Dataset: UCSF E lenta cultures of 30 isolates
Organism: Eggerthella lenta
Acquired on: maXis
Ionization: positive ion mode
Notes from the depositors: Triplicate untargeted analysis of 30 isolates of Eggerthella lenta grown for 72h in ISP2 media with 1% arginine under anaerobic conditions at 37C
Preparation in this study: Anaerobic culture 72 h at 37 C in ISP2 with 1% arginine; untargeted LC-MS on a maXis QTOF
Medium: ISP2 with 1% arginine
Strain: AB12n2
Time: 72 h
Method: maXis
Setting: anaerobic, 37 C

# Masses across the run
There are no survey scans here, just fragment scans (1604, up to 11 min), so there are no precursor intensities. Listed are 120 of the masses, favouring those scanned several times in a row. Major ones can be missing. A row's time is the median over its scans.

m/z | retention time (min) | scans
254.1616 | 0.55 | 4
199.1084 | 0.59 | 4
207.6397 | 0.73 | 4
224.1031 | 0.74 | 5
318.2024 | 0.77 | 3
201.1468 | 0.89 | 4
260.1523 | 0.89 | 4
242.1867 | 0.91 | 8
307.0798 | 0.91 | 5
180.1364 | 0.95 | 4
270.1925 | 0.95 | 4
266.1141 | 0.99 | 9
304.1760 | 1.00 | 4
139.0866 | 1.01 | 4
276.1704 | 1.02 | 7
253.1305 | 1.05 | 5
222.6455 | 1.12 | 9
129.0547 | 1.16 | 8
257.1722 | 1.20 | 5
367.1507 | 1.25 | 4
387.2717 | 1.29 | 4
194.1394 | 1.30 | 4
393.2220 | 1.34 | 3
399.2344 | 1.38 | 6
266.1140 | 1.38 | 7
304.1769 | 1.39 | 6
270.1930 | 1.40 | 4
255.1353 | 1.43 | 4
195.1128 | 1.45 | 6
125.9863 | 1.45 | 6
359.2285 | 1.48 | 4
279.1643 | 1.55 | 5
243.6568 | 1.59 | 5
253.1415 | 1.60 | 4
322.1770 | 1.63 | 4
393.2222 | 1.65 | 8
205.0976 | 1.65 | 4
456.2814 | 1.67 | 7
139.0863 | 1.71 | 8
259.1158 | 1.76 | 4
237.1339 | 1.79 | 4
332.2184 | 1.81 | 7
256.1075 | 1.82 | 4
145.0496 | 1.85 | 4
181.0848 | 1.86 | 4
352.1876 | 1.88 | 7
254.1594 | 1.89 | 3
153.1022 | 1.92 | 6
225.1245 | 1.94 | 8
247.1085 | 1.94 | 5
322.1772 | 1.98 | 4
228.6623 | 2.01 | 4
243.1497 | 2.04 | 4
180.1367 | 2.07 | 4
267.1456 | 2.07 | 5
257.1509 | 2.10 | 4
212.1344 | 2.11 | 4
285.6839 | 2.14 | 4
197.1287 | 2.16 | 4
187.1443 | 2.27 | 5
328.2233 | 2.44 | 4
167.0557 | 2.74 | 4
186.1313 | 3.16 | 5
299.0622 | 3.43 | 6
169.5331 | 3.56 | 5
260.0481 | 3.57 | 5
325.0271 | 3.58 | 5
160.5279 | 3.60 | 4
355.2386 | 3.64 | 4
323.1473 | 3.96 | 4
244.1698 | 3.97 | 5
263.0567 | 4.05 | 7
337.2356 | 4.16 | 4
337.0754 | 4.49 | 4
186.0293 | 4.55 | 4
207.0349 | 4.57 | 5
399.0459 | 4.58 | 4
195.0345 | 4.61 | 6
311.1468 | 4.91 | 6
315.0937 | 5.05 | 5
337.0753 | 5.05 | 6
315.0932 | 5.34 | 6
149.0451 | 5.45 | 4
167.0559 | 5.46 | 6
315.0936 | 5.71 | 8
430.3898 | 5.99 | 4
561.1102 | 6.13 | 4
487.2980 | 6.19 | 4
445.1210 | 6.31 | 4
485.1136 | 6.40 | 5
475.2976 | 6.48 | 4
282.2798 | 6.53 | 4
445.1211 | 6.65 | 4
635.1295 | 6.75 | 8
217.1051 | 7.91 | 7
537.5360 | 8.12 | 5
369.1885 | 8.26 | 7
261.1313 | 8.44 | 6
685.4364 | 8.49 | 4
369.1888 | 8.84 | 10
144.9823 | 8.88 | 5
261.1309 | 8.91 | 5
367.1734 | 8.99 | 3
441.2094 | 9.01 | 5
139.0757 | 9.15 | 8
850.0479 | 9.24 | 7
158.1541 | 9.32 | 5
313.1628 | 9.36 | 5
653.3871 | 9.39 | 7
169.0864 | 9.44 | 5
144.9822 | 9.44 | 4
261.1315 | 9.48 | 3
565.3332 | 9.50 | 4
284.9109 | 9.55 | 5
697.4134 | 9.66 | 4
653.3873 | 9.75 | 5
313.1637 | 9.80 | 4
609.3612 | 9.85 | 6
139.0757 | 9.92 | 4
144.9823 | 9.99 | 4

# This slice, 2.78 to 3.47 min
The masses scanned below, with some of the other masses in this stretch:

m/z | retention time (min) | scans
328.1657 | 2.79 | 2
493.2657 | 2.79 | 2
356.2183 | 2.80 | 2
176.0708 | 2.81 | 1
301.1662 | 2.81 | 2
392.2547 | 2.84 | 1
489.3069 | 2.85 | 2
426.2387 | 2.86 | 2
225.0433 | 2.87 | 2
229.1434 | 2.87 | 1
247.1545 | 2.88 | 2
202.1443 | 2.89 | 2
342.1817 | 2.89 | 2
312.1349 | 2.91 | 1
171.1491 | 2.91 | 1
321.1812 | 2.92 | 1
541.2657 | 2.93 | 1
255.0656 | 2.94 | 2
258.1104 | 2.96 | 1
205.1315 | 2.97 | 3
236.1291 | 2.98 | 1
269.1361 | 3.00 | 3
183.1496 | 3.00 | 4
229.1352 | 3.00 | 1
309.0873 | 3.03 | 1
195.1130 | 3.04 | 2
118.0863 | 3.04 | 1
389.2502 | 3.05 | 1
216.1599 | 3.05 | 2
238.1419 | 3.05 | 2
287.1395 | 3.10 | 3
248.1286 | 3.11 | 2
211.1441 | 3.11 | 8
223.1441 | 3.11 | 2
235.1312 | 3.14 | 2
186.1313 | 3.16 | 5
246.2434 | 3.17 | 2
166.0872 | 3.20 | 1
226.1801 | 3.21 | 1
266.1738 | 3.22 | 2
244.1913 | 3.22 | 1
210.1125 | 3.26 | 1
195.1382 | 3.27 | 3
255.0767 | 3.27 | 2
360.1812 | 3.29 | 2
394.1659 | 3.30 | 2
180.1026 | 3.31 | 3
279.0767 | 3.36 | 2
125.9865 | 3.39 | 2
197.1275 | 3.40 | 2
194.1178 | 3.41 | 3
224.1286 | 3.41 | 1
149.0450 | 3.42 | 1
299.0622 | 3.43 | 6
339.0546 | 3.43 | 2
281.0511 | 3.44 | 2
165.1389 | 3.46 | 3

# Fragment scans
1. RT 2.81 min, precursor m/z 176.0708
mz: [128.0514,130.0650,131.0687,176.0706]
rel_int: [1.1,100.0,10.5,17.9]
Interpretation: Likely formula C10H9NO2 ([M+H]+, ion C10H10NO2+). (p = 0.97).
Possible structures for C10H9NO2 [M+H]+ (probability): 0.14 Indole-3-acetic acid, O=C(O)Cc1c[nH]c2ccccc12 | 0.86 not listed
Peaks: 176.0706 = precursor | 130.0650 = C9H8N+ loss of CH2O2

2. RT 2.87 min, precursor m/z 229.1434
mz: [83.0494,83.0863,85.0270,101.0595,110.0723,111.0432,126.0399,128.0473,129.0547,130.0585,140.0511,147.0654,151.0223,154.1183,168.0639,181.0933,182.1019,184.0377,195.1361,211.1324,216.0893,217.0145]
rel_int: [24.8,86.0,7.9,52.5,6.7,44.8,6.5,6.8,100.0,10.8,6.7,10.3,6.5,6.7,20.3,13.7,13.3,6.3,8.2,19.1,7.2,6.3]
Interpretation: The ion is C12H21O4+. (p = 0.99).
Possible structures for C12H20O4 [M+H]+ (probability): 0.15 1,8-dioxacyclotetradecane-2,7-dione, O=C1CCCCC(=O)OCCCCCCO1 | 0.85 not listed
Peaks: 211.1324 = C12H19O3+ loss of H2O | 147.0654 = C6H11O4+ loss of C6H10 | 129.0547 = C6H9O3+ | 101.0595 = C5H9O2+ | 83.0863 = C6H11+ | 83.0494 = C5H7O+

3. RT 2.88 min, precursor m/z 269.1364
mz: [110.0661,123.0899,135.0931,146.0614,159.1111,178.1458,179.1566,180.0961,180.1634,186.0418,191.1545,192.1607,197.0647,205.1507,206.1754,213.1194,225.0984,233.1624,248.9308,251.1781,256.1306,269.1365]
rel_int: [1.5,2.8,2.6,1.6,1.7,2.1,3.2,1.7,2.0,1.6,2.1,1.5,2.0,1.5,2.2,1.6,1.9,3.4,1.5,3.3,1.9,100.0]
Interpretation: The ion is C12H22NaO5+. This ion alone may not settle the call.

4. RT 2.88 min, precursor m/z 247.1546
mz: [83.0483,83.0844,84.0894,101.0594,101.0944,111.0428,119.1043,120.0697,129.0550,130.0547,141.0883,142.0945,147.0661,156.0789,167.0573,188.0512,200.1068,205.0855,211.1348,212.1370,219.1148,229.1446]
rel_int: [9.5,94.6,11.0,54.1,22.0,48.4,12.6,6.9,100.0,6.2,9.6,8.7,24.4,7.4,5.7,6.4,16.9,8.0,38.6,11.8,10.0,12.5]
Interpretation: The ion is C12H23O5+. This ion alone may not settle the call.

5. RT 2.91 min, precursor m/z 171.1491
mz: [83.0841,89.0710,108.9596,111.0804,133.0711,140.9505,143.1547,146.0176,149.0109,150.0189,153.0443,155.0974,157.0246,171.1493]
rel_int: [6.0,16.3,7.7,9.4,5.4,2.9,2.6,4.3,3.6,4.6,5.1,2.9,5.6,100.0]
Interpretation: Tentative composition C9H19N2O+.

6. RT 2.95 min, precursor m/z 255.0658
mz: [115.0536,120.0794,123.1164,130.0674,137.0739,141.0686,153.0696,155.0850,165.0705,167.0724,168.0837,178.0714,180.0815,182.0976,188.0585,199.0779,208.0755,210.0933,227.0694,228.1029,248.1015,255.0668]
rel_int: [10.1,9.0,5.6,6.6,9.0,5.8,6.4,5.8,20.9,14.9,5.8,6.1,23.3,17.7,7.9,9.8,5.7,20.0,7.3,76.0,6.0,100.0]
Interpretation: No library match. Formula: undetermined.

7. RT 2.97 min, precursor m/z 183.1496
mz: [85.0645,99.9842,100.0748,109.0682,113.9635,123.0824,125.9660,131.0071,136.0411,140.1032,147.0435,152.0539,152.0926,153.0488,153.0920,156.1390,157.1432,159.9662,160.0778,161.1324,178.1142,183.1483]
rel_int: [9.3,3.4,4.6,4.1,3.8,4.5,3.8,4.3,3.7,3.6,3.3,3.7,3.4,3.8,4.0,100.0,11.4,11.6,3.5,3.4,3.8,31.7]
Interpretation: Likely formula C10H18N2O ([M+H]+, ion C10H19N2O+). A better scan would help confirm this. (p = 0.91).
Peaks: 183.1483 = precursor | 156.1390 = C9H18NO+ loss of HCN | 85.0645 = C5H9O+ loss of C5H10N2

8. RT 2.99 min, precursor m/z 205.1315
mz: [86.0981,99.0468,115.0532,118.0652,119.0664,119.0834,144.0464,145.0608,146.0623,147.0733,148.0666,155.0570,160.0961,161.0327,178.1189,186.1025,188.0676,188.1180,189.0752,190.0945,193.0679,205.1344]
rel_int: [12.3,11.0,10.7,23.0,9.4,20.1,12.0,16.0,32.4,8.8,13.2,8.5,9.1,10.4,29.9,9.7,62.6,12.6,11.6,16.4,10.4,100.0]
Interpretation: Appears at about the same time as scan 7, and the two masses fit one molecule, C10H18N2O, as [M+H]+ there and [M+Na]+ here. From this scan alone: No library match. Formula: undetermined. Fragments with one fitting formula: 145.0608 C5H9N2O3+.

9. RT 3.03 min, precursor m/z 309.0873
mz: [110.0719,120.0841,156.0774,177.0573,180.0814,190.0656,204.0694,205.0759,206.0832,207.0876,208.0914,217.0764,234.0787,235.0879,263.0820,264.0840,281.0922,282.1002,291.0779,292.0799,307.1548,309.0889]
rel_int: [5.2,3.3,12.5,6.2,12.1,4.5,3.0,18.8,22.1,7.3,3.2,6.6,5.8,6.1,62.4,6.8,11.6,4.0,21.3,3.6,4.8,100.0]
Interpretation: Likely formula C17H12N2O4 ([M+H]+, ion C17H13N2O4+). (p = 0.95).
Possible structures for C17H12N2O4 [M+H]+ (probability): 0.52 Flazin, O=C(O)c1cc2c([nH]c3ccccc32)c(-c2ccc(CO)o2)n1 | 0.03 O=C1c2ncccc2-c2[nH]c(=O)c3cc(CO)c(CO)cc3c21 | 0.45 not listed
Peaks: 309.0889 = precursor | 291.0779 = C17H11N2O3+ loss of H2O | 281.0922 = C16H13N2O3+ loss of CO | 263.0820 = C16H11N2O2+ loss of CH2O2 | 235.0879 = C15H11N2O+ loss of C2H2O3 | 217.0764 = C15H9N2+ loss of C2H4O4 | 206.0832 = C14H10N2+• | 205.0759 = C14H9N2+ | 190.0656 = C14H8N+ | 180.0814 = C13H10N+

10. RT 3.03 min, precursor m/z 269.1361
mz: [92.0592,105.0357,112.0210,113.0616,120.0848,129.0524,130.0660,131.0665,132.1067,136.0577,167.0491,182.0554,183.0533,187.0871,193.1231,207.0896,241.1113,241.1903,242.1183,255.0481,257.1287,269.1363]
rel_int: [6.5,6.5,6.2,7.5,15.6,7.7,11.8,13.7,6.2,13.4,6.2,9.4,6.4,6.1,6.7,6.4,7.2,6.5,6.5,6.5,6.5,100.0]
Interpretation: Tentative composition C12H22NaO5+. This ion alone may not settle the call.

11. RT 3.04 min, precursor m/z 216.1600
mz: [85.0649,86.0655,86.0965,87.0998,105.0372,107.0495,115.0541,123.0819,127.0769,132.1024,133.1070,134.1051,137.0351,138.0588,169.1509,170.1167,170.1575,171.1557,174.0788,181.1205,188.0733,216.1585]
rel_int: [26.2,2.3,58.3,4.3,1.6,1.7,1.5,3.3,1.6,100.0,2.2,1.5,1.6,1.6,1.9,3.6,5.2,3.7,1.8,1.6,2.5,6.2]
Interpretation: Likely formula C11H21NO3 ([M+H]+, ion C11H22NO3+). (p = 0.79). Likely class: Carboxylic acids and derivatives. A better scan would help confirm this.
Peaks: 216.1585 = precursor | 132.1024 = C6H14NO2+ loss of C5H8O | 86.0965 = C5H12N+ | 85.0649 = C5H9O+

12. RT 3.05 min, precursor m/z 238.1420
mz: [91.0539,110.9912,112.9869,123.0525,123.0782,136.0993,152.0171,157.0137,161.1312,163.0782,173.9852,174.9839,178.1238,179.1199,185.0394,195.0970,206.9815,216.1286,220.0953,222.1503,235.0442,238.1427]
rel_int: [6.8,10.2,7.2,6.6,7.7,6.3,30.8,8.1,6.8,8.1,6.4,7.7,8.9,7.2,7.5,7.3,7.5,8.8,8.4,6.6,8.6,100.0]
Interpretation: Elutes with scan 11, and together they fit one molecule, C11H21NO3, as [M+H]+ there and [M+Na]+ here. So this ion is probably C11H21NNaO3+.

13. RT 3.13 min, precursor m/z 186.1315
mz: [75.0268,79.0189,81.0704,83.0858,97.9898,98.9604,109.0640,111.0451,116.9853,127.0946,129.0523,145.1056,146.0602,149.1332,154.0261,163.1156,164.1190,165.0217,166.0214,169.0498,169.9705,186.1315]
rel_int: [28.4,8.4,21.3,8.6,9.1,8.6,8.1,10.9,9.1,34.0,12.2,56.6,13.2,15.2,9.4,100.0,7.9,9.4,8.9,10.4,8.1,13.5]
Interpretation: Tentative composition C10H20NS+. Some main peaks are unassigned, so the spectrum may be mixed.

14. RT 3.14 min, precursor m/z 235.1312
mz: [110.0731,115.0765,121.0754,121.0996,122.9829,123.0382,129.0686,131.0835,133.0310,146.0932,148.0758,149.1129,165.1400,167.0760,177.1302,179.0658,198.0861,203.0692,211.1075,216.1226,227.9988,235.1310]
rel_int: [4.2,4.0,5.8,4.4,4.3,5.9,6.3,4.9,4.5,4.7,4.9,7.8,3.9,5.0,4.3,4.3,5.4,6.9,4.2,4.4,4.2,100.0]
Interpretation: Tentative composition C12H20NaO3+. This ion alone may not settle the call.

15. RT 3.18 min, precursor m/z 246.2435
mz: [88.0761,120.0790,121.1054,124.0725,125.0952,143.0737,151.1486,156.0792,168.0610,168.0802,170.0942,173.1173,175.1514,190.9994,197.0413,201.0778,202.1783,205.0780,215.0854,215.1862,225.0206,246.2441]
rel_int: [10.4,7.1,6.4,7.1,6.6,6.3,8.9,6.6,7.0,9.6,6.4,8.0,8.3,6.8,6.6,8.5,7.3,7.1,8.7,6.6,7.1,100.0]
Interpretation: Tentative composition C14H32NO2+.

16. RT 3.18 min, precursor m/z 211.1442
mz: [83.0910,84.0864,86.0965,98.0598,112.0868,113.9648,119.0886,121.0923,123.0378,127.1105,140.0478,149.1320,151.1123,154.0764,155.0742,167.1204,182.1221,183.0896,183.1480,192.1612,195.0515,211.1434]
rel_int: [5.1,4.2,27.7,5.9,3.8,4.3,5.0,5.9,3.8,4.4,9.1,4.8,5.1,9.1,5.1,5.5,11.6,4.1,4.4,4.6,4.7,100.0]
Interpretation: Tentative composition C11H19N2O2+.

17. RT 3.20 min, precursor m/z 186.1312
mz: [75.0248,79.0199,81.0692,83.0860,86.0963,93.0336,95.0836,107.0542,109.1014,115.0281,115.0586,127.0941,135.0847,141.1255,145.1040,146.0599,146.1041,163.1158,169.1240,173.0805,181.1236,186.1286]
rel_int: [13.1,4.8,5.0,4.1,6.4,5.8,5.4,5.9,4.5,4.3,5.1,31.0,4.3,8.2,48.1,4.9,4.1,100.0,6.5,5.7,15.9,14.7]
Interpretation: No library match. Formula: undetermined. Fragments with one fitting formula: 86.0963 C5H12N+, 81.0692 C6H9+.

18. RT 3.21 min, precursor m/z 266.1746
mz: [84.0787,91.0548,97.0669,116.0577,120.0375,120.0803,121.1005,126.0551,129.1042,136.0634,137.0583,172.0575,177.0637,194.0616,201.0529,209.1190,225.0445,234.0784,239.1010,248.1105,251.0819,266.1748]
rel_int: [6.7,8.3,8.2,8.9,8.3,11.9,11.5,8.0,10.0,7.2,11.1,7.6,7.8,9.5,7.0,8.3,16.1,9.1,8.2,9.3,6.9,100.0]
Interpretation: The ion is C13H25NNaO3+. This ion alone may not settle the call.

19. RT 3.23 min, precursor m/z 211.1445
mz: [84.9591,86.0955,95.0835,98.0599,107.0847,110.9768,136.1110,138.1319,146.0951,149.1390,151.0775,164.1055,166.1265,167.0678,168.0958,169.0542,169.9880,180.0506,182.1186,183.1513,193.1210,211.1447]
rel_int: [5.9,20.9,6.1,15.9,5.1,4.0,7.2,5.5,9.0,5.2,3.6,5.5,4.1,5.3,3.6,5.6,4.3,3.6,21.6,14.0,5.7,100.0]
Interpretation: The ion is C11H19N2O2+.

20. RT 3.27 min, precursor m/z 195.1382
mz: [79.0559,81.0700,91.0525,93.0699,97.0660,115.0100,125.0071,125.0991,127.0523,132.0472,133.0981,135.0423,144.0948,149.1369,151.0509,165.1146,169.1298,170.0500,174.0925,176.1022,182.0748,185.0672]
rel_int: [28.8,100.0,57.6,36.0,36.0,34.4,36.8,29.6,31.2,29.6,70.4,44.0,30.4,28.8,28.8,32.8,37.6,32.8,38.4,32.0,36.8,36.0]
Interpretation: The ion is C12H19O2+. Some main peaks are unassigned, so the spectrum may be mixed.

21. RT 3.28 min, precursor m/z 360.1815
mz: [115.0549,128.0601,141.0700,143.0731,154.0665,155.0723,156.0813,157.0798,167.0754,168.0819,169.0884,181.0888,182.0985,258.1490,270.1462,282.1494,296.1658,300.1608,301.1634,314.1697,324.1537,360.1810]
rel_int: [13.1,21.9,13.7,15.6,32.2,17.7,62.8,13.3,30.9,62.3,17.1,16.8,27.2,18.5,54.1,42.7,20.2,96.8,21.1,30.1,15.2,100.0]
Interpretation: Likely formula C20H25NO5 ([M+H]+, ion C20H26NO5+). (p = 0.80).
Peaks: 360.1810 = precursor | 300.1608 = C18H22NO3+ loss of C2H4O2 | 296.1658 = C19H22NO2+ loss of CH2O2 + H2O | 282.1494 = C18H20NO2+ loss of C2H6O3 | 270.1462 = C14H22O5+• | 258.1490 = C16H20NO2+ | 181.0888 = C13H11N+• | 169.0884 = C12H11N+• | 168.0819 = C12H10N+ | 156.0813 = C11H10N+ | 155.0723 = C11H9N+• | 143.0731 = C10H9N+• | 141.0700 = C11H9+ | 115.0549 = C9H7+

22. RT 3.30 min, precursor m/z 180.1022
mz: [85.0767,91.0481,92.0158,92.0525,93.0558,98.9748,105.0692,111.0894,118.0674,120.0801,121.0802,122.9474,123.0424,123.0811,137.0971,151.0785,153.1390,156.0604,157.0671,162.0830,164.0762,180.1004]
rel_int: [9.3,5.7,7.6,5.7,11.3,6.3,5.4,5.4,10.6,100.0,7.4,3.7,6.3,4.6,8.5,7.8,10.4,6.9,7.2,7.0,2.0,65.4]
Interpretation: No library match. Tentative formulas, best first: C10H14NO2+ 0.16. Neutral losses: C2H4O2 to 120.0801. Fragments with one fitting formula: 137.0971 C9H13O+, 105.0692 C8H9+, 85.0767 C4H9N2+.

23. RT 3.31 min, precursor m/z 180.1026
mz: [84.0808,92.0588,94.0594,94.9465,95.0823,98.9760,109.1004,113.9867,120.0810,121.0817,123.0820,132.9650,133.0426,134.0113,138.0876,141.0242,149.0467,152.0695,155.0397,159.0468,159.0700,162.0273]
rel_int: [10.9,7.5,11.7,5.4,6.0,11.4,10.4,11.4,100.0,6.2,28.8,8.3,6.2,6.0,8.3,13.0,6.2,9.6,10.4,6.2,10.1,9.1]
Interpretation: Likely formula C10H13NO2 ([M+H]+, ion C10H14NO2+). (p = 0.88).
Possible structures for C10H13NO2 [M+H]+ (probability): 0.16 Methyl l-phenylalaninate, COC(=O)C(N)Cc1ccccc1 | 0.84 not listed
Peaks: 120.0810 = C8H10N+ loss of C2H4O2 | 109.1004 = C8H13+ loss of C2HNO2 | 84.0808 = C5H10N+ loss of C5H4O2

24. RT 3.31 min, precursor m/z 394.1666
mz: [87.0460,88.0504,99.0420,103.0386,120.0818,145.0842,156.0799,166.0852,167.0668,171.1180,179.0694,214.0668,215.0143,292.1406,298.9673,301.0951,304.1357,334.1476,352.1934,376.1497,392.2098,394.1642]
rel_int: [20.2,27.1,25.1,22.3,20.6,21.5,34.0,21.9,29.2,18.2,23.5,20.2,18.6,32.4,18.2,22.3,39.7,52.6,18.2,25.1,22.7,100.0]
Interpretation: Tentative composition C23H24NO5+. A better scan would help confirm this.

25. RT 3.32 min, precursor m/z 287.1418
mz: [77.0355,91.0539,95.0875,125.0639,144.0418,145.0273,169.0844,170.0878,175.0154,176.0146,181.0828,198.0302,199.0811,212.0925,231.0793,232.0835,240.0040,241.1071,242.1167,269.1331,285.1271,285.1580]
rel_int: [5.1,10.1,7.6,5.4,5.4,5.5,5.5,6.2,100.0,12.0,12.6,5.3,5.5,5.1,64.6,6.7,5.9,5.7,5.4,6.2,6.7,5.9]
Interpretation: Likely formula C14H23O4P ([M+H]+, ion C14H24O4P+). (p = 0.83).
Possible structures for C14H23O4P [M+H]+ (probability): 0.29 dibutyl phenyl phosphate, CCCCOP(=O)(OCCCC)Oc1ccccc1 | 0.13 bis(2-methylpropyl) phenyl phosphate, CC(C)COP(=O)(OCC(C)C)Oc1ccccc1 | 0.58 not listed
Peaks: 231.0793 = C10H16O4P+ loss of C4H8 | 175.0154 = C6H8O4P+ | 91.0539 = C7H7+

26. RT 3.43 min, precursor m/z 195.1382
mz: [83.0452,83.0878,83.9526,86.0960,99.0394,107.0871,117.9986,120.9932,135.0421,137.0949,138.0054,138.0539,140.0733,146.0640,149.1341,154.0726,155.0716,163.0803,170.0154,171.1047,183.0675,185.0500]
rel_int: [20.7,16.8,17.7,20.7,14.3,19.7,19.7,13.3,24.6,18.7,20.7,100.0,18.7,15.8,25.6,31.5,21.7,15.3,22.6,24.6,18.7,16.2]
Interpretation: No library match. Formula: undetermined. Fragments with one fitting formula: 86.0960 C5H12N+. Possible markers: 86.0960 (leucine or isoleucine immonium).

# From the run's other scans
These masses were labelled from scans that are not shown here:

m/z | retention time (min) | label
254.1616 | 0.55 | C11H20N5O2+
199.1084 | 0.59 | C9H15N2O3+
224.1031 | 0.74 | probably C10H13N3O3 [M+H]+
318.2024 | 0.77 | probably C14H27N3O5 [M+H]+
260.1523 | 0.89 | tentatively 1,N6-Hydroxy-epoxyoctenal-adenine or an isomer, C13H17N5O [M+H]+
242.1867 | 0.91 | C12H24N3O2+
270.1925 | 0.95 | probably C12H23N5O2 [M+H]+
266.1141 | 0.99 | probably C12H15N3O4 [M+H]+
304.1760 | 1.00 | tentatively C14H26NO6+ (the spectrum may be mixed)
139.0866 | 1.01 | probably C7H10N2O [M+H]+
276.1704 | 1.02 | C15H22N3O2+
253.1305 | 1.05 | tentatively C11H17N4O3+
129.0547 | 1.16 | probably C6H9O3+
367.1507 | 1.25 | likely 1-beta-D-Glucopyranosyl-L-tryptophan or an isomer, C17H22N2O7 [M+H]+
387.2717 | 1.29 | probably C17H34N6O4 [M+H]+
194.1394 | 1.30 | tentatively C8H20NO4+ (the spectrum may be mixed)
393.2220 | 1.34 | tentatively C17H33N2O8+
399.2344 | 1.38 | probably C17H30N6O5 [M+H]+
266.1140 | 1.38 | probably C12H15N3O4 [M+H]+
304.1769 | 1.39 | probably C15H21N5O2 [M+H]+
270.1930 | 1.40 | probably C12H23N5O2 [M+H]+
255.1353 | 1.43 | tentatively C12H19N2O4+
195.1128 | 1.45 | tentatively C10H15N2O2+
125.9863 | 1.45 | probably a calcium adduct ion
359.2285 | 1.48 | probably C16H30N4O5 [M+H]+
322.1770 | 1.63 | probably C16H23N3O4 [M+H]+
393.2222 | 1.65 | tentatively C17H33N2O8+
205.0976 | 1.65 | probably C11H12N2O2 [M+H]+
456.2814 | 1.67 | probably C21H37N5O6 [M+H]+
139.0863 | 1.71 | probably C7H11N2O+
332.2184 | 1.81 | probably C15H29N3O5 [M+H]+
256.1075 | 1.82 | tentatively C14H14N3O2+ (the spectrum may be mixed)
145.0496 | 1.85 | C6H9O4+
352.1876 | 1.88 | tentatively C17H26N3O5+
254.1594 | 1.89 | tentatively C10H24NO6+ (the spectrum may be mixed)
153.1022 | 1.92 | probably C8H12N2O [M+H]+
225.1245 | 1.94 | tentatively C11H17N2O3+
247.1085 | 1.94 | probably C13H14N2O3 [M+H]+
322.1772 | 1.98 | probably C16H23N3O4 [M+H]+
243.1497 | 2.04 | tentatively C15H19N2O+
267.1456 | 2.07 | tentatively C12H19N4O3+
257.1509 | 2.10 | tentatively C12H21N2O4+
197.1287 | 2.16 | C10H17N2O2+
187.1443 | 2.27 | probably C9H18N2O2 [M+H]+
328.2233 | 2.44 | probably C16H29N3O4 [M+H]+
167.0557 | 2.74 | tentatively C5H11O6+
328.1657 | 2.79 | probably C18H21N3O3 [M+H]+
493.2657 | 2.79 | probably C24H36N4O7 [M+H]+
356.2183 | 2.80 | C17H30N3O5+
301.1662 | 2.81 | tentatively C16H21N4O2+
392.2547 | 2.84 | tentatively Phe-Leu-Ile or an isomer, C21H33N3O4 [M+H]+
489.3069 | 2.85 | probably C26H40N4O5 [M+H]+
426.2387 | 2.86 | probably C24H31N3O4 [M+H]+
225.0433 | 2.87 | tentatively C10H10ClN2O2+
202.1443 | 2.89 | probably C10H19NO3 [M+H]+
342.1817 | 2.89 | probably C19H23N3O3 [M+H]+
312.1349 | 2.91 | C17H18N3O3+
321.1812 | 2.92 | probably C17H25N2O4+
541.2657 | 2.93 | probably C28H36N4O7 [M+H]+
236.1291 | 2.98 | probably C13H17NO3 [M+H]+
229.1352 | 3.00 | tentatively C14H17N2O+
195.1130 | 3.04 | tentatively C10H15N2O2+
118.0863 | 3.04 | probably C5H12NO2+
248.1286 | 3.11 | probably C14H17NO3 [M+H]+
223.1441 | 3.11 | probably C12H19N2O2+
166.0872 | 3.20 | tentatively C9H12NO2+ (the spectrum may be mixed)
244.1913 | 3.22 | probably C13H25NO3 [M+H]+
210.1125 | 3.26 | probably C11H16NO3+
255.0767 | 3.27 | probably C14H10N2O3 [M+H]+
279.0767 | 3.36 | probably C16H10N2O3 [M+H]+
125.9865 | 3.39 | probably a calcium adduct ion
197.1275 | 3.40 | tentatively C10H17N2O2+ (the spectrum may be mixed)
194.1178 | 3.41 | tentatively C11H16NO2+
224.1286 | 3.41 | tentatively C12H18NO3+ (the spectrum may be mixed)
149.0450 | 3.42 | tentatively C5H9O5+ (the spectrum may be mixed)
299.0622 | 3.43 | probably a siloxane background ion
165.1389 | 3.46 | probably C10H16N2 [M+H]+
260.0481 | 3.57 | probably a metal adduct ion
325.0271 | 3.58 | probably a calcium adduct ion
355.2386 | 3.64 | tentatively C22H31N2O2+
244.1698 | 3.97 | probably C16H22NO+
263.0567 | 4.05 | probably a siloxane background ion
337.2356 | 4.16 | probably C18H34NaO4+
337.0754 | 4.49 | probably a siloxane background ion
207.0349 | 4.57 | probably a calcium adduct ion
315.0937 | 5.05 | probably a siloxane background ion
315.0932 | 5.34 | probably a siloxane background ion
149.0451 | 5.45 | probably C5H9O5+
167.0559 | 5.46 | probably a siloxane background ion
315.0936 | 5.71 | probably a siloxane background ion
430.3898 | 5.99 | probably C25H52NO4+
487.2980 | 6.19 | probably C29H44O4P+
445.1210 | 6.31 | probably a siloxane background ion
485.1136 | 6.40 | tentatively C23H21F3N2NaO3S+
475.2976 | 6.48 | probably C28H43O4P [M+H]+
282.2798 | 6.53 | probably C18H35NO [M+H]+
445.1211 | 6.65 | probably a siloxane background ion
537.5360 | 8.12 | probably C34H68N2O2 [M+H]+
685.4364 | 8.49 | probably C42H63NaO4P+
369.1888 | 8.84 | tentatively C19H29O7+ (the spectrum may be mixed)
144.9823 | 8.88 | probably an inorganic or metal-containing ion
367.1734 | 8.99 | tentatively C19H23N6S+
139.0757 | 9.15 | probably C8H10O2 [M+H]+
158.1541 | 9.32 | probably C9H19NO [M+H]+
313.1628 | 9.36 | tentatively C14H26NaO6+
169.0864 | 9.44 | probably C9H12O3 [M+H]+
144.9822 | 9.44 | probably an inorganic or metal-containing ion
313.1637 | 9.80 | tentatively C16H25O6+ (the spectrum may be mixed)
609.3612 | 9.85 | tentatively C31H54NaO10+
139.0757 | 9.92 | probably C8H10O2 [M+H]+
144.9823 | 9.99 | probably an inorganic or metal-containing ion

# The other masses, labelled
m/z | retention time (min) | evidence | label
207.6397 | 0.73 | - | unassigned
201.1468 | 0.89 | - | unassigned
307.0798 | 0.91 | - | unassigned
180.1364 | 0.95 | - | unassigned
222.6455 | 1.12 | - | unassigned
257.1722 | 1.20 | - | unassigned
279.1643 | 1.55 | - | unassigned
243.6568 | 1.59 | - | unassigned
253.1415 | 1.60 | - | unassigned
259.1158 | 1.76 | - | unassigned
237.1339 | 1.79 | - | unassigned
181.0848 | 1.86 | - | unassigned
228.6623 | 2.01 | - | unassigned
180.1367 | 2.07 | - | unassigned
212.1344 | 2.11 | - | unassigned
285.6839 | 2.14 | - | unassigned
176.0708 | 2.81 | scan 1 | probably C10H9NO2 [M+H]+
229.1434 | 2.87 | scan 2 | C12H21O4+
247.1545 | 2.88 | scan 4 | probably C12H23O5+
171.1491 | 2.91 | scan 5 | tentatively C9H19N2O+
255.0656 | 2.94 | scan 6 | unassigned
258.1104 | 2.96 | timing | probably [M+Na]+ of the molecule that gives 236.1291 (C13H17NO3)
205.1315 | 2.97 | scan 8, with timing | probably [M+Na]+ of the molecule that gives 183.1496 (C10H18N2O)
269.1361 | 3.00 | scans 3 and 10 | probably C12H22NaO5+
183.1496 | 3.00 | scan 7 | probably C10H18N2O [M+H]+
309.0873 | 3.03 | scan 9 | probably C17H12N2O4 [M+H]+
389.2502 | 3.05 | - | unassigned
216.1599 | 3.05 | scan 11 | probably C11H21NO3 [M+H]+
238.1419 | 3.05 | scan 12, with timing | probably [M+Na]+ of the molecule that gives 216.1599 (C11H21NO3)
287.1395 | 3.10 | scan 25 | probably C14H23O4P [M+H]+
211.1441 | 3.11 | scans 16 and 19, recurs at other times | tentatively C11H19N2O2+ (perhaps background, or a peak's tail)
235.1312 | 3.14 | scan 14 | tentatively C12H20NaO3+
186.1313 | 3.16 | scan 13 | tentatively C10H20NS+ (the spectrum may be mixed)
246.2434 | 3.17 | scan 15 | tentatively C14H32NO2+
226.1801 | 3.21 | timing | probably [M+H-H2O]+ of the molecule that gives 244.1913 (C13H25NO3)
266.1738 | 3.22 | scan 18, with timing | probably [M+Na]+ of the molecule that gives 244.1913 (C13H25NO3)
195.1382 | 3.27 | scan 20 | probably C12H19O2+ (the spectrum may be mixed)
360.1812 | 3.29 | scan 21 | probably C20H25NO5 [M+H]+
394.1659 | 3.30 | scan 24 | tentatively C23H24NO5+
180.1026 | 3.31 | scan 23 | probably C10H13NO2 [M+H]+
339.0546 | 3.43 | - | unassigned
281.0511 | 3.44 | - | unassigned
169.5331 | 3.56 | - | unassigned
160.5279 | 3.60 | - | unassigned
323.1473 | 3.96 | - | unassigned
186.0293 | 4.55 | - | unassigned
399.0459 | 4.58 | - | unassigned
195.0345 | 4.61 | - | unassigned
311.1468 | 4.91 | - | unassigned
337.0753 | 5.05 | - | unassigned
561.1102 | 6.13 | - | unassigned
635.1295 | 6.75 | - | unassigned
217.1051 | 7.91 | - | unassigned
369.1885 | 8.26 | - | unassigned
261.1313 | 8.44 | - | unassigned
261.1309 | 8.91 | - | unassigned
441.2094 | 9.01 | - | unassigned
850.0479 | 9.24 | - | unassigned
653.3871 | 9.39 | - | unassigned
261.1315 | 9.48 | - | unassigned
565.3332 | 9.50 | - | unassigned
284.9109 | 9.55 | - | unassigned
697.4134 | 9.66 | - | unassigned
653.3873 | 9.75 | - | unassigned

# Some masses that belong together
- At 2.98 min, 2 masses probably come from one molecule, C13H17NO3: 236.1291 [M+H]+ and 258.1104 [M+Na]+.
- At 3.00 min, 2 masses probably come from one molecule, C10H18N2O: 183.1496 [M+H]+ and 205.1315 [M+Na]+.
- At 3.05 min, 2 masses probably come from one molecule, C11H21NO3: 216.1599 [M+H]+ and 238.1419 [M+Na]+.
- At 3.22 min, 3 masses probably come from one molecule, C13H25NO3: 244.1913 [M+H]+, 266.1738 [M+Na]+ and 226.1801 [M+H-H2O]+.